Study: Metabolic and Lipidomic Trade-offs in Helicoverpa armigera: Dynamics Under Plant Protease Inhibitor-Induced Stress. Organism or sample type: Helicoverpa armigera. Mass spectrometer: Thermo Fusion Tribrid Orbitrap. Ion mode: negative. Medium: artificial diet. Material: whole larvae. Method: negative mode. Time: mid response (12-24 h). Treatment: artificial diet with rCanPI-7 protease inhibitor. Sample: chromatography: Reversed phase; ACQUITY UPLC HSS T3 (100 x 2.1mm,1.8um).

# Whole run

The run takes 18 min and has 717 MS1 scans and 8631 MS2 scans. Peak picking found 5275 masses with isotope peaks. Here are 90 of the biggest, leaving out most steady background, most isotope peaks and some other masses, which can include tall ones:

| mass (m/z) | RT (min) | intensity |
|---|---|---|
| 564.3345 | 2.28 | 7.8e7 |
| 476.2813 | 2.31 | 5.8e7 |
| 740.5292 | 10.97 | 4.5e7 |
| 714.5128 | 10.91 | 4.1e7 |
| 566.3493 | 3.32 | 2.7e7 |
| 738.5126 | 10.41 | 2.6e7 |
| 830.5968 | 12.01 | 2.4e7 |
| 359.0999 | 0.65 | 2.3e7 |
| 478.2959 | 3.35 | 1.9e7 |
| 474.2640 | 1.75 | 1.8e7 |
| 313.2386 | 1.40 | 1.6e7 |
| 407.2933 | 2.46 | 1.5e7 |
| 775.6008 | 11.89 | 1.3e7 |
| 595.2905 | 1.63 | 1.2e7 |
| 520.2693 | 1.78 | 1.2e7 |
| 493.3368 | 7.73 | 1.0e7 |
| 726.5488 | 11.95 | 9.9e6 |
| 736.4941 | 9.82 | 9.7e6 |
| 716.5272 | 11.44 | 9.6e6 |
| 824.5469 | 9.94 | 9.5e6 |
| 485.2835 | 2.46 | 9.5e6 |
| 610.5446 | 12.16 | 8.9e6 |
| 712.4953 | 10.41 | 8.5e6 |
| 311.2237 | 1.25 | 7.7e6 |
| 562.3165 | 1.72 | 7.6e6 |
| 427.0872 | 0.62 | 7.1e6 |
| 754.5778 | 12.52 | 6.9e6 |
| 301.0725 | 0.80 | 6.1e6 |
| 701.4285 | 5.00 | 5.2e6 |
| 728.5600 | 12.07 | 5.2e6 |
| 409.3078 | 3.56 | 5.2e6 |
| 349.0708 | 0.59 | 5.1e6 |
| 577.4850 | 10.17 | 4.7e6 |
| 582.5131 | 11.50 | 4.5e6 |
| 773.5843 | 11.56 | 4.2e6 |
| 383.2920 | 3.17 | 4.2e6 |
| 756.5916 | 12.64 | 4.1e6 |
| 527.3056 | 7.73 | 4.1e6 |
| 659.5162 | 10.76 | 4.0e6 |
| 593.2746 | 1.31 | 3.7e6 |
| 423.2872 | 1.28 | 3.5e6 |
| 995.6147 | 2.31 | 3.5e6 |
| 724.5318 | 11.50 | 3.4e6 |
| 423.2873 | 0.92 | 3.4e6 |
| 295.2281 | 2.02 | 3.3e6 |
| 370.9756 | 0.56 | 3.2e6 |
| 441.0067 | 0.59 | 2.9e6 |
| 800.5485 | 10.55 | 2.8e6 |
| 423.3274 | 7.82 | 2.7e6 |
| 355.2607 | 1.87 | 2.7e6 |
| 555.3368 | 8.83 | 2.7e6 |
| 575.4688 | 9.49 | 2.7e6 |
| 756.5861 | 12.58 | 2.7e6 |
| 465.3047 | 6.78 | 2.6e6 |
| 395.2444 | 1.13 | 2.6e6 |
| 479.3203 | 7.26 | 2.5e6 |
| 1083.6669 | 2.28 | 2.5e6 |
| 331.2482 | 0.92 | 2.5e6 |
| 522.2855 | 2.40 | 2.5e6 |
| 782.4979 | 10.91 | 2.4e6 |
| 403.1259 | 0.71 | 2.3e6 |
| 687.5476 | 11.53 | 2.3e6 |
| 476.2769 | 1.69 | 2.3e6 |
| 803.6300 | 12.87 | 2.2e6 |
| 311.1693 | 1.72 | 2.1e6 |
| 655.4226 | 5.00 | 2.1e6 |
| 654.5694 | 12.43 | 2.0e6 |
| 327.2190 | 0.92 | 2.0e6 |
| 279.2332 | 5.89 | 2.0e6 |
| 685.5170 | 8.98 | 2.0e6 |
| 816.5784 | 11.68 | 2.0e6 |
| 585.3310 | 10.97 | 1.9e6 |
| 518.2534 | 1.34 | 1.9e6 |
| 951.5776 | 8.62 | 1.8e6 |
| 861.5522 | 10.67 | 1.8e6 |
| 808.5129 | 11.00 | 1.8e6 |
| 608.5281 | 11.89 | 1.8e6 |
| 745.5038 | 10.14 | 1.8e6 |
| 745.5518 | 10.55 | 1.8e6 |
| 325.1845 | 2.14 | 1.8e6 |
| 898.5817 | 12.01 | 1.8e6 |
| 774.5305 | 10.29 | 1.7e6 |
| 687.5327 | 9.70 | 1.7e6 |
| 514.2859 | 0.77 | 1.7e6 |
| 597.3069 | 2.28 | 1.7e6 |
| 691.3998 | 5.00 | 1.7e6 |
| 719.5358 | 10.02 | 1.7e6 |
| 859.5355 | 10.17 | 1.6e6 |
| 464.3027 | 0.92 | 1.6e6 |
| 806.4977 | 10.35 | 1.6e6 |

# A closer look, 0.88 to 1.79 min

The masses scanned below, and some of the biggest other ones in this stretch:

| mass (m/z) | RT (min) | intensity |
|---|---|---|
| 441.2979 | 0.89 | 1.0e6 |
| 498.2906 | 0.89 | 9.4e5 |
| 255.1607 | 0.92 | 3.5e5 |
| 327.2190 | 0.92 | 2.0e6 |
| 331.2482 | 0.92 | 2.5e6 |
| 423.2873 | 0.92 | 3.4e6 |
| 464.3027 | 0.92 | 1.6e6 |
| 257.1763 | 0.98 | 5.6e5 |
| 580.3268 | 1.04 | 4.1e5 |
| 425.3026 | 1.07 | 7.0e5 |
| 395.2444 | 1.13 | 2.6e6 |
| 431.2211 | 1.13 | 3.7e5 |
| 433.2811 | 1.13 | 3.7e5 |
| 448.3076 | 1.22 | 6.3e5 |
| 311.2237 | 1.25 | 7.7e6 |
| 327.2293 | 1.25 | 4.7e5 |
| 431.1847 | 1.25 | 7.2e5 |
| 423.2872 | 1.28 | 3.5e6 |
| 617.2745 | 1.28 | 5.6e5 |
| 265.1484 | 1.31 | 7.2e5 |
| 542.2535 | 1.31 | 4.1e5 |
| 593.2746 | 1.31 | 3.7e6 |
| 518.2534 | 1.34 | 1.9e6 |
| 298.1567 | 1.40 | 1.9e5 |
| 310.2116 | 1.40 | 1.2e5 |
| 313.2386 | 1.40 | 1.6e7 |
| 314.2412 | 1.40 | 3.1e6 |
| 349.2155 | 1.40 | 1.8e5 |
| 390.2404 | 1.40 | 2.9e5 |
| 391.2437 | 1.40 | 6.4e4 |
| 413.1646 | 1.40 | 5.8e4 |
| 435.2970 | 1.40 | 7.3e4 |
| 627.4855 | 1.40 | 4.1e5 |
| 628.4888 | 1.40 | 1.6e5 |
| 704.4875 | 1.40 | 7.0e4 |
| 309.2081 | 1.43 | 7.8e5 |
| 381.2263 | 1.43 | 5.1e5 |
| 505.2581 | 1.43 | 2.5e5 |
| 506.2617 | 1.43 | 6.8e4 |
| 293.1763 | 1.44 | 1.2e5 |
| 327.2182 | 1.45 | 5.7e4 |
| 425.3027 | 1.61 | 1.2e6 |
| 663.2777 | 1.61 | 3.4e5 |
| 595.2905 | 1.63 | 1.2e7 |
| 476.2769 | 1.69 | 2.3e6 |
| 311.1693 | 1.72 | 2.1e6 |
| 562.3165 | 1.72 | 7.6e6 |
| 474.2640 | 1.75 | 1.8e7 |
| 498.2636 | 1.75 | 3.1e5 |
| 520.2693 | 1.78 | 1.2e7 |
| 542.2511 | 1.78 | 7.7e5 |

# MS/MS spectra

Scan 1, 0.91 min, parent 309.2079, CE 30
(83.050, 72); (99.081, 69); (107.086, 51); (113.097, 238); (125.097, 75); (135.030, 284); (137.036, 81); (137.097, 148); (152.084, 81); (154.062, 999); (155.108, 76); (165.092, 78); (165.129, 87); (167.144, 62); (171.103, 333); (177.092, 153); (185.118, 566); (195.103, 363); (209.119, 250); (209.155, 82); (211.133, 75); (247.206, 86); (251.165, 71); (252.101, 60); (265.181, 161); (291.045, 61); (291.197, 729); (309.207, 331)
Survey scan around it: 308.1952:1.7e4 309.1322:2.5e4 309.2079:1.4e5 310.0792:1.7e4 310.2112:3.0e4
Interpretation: Ion formula C18H29O4-; adduct and structure open.
Peak formulas, by exact mass: m/z 83.050 C5H7O-; m/z 99.081 C6H11O-; m/z 107.086 C8H11-; m/z 113.097 C7H13O-; m/z 125.097 C8H13O-; m/z 137.097 C9H13O-; m/z 155.108 C9H15O2-; m/z 165.092 C10H13O2-; m/z 165.129 C11H17O-; m/z 167.144 C11H19O-; m/z 171.103 C9H15O3-; m/z 177.092 C11H13O2-; m/z 185.118 C10H17O3-; m/z 195.103 C11H15O3-; m/z 209.119 C12H17O3-; m/z 209.155 C13H21O2-; m/z 247.206 C17H27O- loss of CH2O3; m/z 251.165 C15H23O3- loss of C3H6O; m/z 265.181 C16H25O3- loss of C2H4O; m/z 291.197 C18H27O3- loss of H2O; m/z 309.207 C18H29O4- precursor

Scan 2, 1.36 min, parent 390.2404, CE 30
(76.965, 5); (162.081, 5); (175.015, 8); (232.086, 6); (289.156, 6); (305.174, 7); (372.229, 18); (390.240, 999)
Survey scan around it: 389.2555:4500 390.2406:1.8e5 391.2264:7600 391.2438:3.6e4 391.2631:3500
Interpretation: Ion C21H32N3O4-, likely [M-H]- of C21H33N3O4; structure open.
Peak formulas, by exact mass: m/z 232.086 C12H12N2O3-•; m/z 289.156 C16H21N2O3-; m/z 305.174 C16H23N3O3-•; m/z 372.229 C21H30N3O3- loss of H2O; m/z 390.240 C21H32N3O4- precursor
Ranked candidates for C21H33N3O4 [M-H]-: CC(C)(C)C(=O)Nc1cc(NC(=O)C(C)(C)C)c(O)c(NC(=O)C(C)(C)C)c1 (in silico), p=0.14; CC(C)(C)NC(=O)c1cc(NC(=O)C(C)(C)C)c(O)c(NC(=O)C(C)(C)C)c1, p=0.06; CC(C)(C)NC(=O)c1cc(NC(=O)C(C)(C)C)cc(NC(=O)C(C)(C)C)c1O, p=0.03; something else, p=0.77

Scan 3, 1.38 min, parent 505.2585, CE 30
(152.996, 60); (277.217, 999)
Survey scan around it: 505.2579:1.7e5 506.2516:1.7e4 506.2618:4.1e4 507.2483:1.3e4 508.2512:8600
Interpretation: Tentatively the lipid LPG 18:3 (C24H43O9P, [M-H]-).
Peak formulas, by exact mass: m/z 152.996 C3H6O5P-; m/z 277.217 C18H29O2-

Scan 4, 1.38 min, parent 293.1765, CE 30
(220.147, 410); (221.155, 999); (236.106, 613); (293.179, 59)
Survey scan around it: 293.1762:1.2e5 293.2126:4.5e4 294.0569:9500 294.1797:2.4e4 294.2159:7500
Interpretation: Formula candidates: C17H25O4-, score 0.83. The first would be C15H22O2 as [M+CH3COO]-. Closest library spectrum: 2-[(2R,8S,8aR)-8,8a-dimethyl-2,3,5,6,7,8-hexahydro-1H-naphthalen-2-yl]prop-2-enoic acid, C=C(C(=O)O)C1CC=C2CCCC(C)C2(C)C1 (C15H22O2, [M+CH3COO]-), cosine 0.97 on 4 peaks; too weak to name it.

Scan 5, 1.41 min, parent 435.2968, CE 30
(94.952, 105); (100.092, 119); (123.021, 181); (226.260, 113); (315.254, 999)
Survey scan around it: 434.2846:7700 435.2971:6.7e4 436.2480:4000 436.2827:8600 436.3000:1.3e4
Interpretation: Ion formula probably C22H43O8-. Likely class: Fatty Acyls.
Peak formulas, by exact mass: m/z 315.254 C18H35O4-
Ranked candidates for C21H42O6 [M+HCOO]-: 2-(hydroxymethyl)-6-pentadecoxyoxane-3,4,5-triol, CCCCCCCCCCCCCCCOC1OC(CO)C(O)C(O)C1O, p=0.09; something else, p=0.91

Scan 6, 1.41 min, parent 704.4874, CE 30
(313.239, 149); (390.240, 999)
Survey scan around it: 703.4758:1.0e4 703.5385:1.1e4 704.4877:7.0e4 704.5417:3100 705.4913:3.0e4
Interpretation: Formula candidates: C37H71NO9P-, score 0.88. The first would be C37H72NO9P as [M-H]-. Assuming C37H71NO9P-: assigned ions: 390.240 C19H37NO5P-, 313.239 C18H33O4-.

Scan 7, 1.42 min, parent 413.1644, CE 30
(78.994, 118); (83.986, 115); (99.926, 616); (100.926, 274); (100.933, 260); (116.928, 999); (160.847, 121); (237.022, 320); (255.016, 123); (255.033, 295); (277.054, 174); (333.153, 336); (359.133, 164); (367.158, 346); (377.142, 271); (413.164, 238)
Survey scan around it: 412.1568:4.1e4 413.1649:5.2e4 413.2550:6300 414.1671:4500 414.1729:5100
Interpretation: Mass differences fit 2 H2O to 377.142, CH2O2 to 367.158, 3 H2O to 359.133.

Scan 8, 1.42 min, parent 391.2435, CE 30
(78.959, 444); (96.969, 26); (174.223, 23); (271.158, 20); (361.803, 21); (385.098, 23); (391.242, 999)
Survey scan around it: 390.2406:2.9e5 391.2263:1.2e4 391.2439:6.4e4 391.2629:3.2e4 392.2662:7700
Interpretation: Ion formula probably C21H32N3O4-. What was isolated is the M+1 isotope of that ion.

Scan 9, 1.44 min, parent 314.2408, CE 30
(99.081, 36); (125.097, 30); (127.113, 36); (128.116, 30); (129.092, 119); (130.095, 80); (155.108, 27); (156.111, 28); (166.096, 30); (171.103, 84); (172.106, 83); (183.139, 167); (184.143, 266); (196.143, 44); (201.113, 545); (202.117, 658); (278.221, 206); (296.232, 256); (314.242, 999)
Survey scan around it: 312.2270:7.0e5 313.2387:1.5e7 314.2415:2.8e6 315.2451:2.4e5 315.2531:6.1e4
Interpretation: Ion formula probably C18H33O4-. What was isolated is the M+1 isotope of that ion.

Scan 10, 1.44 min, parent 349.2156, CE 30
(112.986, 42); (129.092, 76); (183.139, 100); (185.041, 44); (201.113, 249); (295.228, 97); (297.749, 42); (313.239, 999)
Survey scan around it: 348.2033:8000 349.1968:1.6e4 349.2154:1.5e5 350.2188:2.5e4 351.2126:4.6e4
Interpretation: Tentatively the lipid FA 18:1;O2 (C18H34O4, [M+Cl]-).
Peak formulas, by exact mass: m/z 129.092 C7H13O2-; m/z 183.139 C11H19O2-; m/z 201.113 C10H17O4-; m/z 295.228 C18H31O3-; m/z 313.239 C18H33O4- loss of HCl

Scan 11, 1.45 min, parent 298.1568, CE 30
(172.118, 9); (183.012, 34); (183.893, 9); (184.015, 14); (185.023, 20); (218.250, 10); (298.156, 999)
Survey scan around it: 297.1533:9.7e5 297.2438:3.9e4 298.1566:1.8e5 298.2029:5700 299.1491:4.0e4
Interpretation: Ion formula C16H25O3S-; adduct and structure open. What was isolated is the M+1 isotope of that ion.

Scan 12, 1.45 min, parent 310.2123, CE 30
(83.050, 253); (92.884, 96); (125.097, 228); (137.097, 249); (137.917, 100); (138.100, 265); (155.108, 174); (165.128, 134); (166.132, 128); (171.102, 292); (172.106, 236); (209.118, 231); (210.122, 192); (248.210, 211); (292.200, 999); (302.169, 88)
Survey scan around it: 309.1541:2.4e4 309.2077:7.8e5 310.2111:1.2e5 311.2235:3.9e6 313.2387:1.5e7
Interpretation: Ion formula C18H29O4-; adduct and structure open. What was isolated is the M+1 isotope of that ion.

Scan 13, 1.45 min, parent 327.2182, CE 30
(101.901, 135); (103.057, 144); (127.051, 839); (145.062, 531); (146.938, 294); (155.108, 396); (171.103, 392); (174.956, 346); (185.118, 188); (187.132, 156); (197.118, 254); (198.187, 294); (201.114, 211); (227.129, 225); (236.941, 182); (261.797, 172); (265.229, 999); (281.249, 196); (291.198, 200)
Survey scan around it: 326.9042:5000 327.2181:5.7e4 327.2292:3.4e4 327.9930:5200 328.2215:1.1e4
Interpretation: Ion C18H31O5-, likely [M-H]- of C18H32O5; structure open. Much of the strong signal is not assigned to this ion.

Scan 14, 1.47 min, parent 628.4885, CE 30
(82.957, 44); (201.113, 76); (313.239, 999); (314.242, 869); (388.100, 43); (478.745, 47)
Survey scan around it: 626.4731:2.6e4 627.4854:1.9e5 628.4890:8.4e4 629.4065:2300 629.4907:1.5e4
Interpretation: Ion formula C36H67O8-; adduct and structure open. What was isolated is the M+1 isotope of that ion.

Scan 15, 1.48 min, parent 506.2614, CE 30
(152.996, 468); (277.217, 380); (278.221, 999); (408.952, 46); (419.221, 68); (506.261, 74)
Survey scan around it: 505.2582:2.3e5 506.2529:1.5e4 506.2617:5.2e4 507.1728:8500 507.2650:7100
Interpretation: Ion formula C24H42O9P-; adduct and structure open. What was isolated is the M+1 isotope of that ion.

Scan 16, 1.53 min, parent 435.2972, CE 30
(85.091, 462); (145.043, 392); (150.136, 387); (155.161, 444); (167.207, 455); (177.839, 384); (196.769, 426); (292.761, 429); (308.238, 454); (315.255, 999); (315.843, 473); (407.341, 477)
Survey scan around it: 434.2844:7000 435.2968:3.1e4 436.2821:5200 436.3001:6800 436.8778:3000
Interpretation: Ion formula probably C22H43O8-. This scan alone may not settle the call. Much of the strong signal is not assigned to this ion.

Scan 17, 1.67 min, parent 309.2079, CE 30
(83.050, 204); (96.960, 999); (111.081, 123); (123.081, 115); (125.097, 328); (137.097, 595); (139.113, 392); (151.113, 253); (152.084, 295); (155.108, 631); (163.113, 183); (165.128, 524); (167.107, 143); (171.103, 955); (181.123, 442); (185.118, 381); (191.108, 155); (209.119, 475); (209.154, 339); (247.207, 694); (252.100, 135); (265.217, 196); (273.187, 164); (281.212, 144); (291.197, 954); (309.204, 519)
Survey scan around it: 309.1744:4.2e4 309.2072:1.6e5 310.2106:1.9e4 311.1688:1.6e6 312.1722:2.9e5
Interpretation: Ion formula C18H29O4-; adduct and structure open.
Peak formulas, by exact mass: m/z 83.050 C5H7O-; m/z 111.081 C7H11O-; m/z 123.081 C8H11O-; m/z 125.097 C8H13O-; m/z 137.097 C9H13O-; m/z 139.113 C9H15O-; m/z 151.113 C10H15O-; m/z 152.084 C9H12O2-•; m/z 155.108 C9H15O2-; m/z 163.113 C11H15O-; m/z 165.128 C11H17O-; m/z 167.107 C10H15O2-; m/z 171.103 C9H15O3-; m/z 181.123 C11H17O2-; m/z 185.118 C10H17O3-; m/z 191.108 C12H15O2-; m/z 209.119 C12H17O3-; m/z 209.154 C13H21O2-; m/z 247.207 C17H27O- loss of CH2O3; m/z 265.217 C17H29O2- loss of CO2; m/z 273.187 C18H25O2- loss of 2 H2O; m/z 281.212 C17H29O3- loss of CO; m/z 291.197 C18H27O3- loss of H2O; m/z 309.204 C18H29O4- precursor

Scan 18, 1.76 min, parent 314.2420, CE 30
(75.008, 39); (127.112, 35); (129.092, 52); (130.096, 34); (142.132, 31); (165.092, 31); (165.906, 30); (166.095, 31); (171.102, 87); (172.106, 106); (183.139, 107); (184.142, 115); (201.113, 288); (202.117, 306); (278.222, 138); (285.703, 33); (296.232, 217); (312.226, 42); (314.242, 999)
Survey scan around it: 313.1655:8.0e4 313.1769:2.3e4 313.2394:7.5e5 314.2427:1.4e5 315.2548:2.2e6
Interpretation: Ion formula C18H33O4-; adduct and structure open. What was isolated is the M+1 isotope of that ion.

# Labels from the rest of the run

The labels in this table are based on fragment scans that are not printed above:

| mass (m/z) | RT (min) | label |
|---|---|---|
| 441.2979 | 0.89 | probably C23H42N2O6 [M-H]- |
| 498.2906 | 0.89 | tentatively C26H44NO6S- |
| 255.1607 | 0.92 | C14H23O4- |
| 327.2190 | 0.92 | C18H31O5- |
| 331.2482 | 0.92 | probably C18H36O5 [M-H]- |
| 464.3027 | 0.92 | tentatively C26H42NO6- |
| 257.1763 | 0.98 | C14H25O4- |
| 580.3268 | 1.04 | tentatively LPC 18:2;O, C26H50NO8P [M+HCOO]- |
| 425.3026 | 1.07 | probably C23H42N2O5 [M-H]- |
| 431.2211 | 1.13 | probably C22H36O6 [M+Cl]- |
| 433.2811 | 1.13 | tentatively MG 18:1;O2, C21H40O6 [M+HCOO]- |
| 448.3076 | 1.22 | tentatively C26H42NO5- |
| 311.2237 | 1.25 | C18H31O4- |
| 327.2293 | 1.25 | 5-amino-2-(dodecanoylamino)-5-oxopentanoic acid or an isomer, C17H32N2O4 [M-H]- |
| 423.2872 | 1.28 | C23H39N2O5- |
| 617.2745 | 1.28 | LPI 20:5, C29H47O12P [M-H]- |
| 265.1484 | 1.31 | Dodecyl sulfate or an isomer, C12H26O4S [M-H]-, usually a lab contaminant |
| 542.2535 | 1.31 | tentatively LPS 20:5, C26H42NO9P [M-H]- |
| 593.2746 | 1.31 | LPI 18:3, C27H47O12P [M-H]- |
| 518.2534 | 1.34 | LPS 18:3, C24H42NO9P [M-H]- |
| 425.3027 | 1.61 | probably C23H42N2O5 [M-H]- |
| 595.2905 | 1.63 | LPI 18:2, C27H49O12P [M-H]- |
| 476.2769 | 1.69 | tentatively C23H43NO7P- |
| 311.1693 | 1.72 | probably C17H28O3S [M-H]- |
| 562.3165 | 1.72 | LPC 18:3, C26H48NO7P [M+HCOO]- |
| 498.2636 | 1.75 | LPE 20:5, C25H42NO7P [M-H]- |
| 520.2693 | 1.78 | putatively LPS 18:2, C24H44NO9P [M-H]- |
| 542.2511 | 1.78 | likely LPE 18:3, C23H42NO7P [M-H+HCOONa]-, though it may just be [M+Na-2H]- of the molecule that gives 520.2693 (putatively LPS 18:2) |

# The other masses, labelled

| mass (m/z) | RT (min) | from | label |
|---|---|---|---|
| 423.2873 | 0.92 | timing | probably [M-H-H2O]- of the molecule that gives 441.2979 (C23H42N2O6) |
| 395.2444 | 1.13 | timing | probably [M-H]- of the molecule that gives 431.2211 (C22H36O6) |
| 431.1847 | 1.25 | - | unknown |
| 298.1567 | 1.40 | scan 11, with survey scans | probably an isotope peak of 297.1534 |
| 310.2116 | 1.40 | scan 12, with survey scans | probably an isotope peak of 309.2081 |
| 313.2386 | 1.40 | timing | probably [M-H]- of the molecule that gives 349.2155 (tentatively FA 18:1;O2) |
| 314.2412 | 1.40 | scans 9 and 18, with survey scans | probably an isotope peak of 313.2386 |
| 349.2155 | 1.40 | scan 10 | tentatively FA 18:1;O2, C18H34O4 [M+Cl]- |
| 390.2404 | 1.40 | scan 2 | probably C21H33N3O4 [M-H]- |
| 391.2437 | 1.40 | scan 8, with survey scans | probably an isotope peak of 390.2404 |
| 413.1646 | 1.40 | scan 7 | unknown |
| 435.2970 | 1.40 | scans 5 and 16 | tentatively C22H43O8- |
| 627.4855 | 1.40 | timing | probably [2M-H]- of the molecule that gives 349.2155 (tentatively FA 18:1;O2) |
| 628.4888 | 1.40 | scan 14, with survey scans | probably an isotope peak of 627.4855 |
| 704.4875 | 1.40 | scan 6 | unknown |
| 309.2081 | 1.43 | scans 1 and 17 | C18H29O4- |
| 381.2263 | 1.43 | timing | probably [M-H+HCOONa]- of the molecule that gives 349.2155 (tentatively FA 18:1;O2) |
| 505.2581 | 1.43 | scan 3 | tentatively LPG 18:3, C24H43O9P [M-H]- |
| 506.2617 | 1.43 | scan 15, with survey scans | probably an isotope peak of 505.2581 |
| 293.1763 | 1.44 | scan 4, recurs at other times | unknown (perhaps background, or a peak's tail) |
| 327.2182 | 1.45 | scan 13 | probably C18H32O5 [M-H]- (the spectrum may be mixed) |
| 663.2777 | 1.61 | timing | probably [M-H+HCOONa]- of the molecule that gives 595.2905 (LPI 18:2) |
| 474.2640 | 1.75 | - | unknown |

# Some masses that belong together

- At 0.89 min, 2 masses probably come from one molecule, C23H42N2O6: 441.2979 [M-H]- and 423.2873 [M-H-H2O]-.
- At 1.13 min, 2 masses probably come from one molecule, C22H36O6: 431.2211 [M+Cl]- and 395.2444 [M-H]-.
- At 1.40 min, 4 masses probably come from one molecule, tentatively FA 18:1;O2 (C18H34O4): 349.2155 [M+Cl]-, 313.2386 [M-H]-, 381.2263 [M-H+HCOONa]- and 627.4855 [2M-H]-.
- At 1.63 min, 2 masses probably come from one molecule, LPI 18:2 (C27H49O12P): 595.2905 [M-H]- and 663.2777 [M-H+HCOONa]-.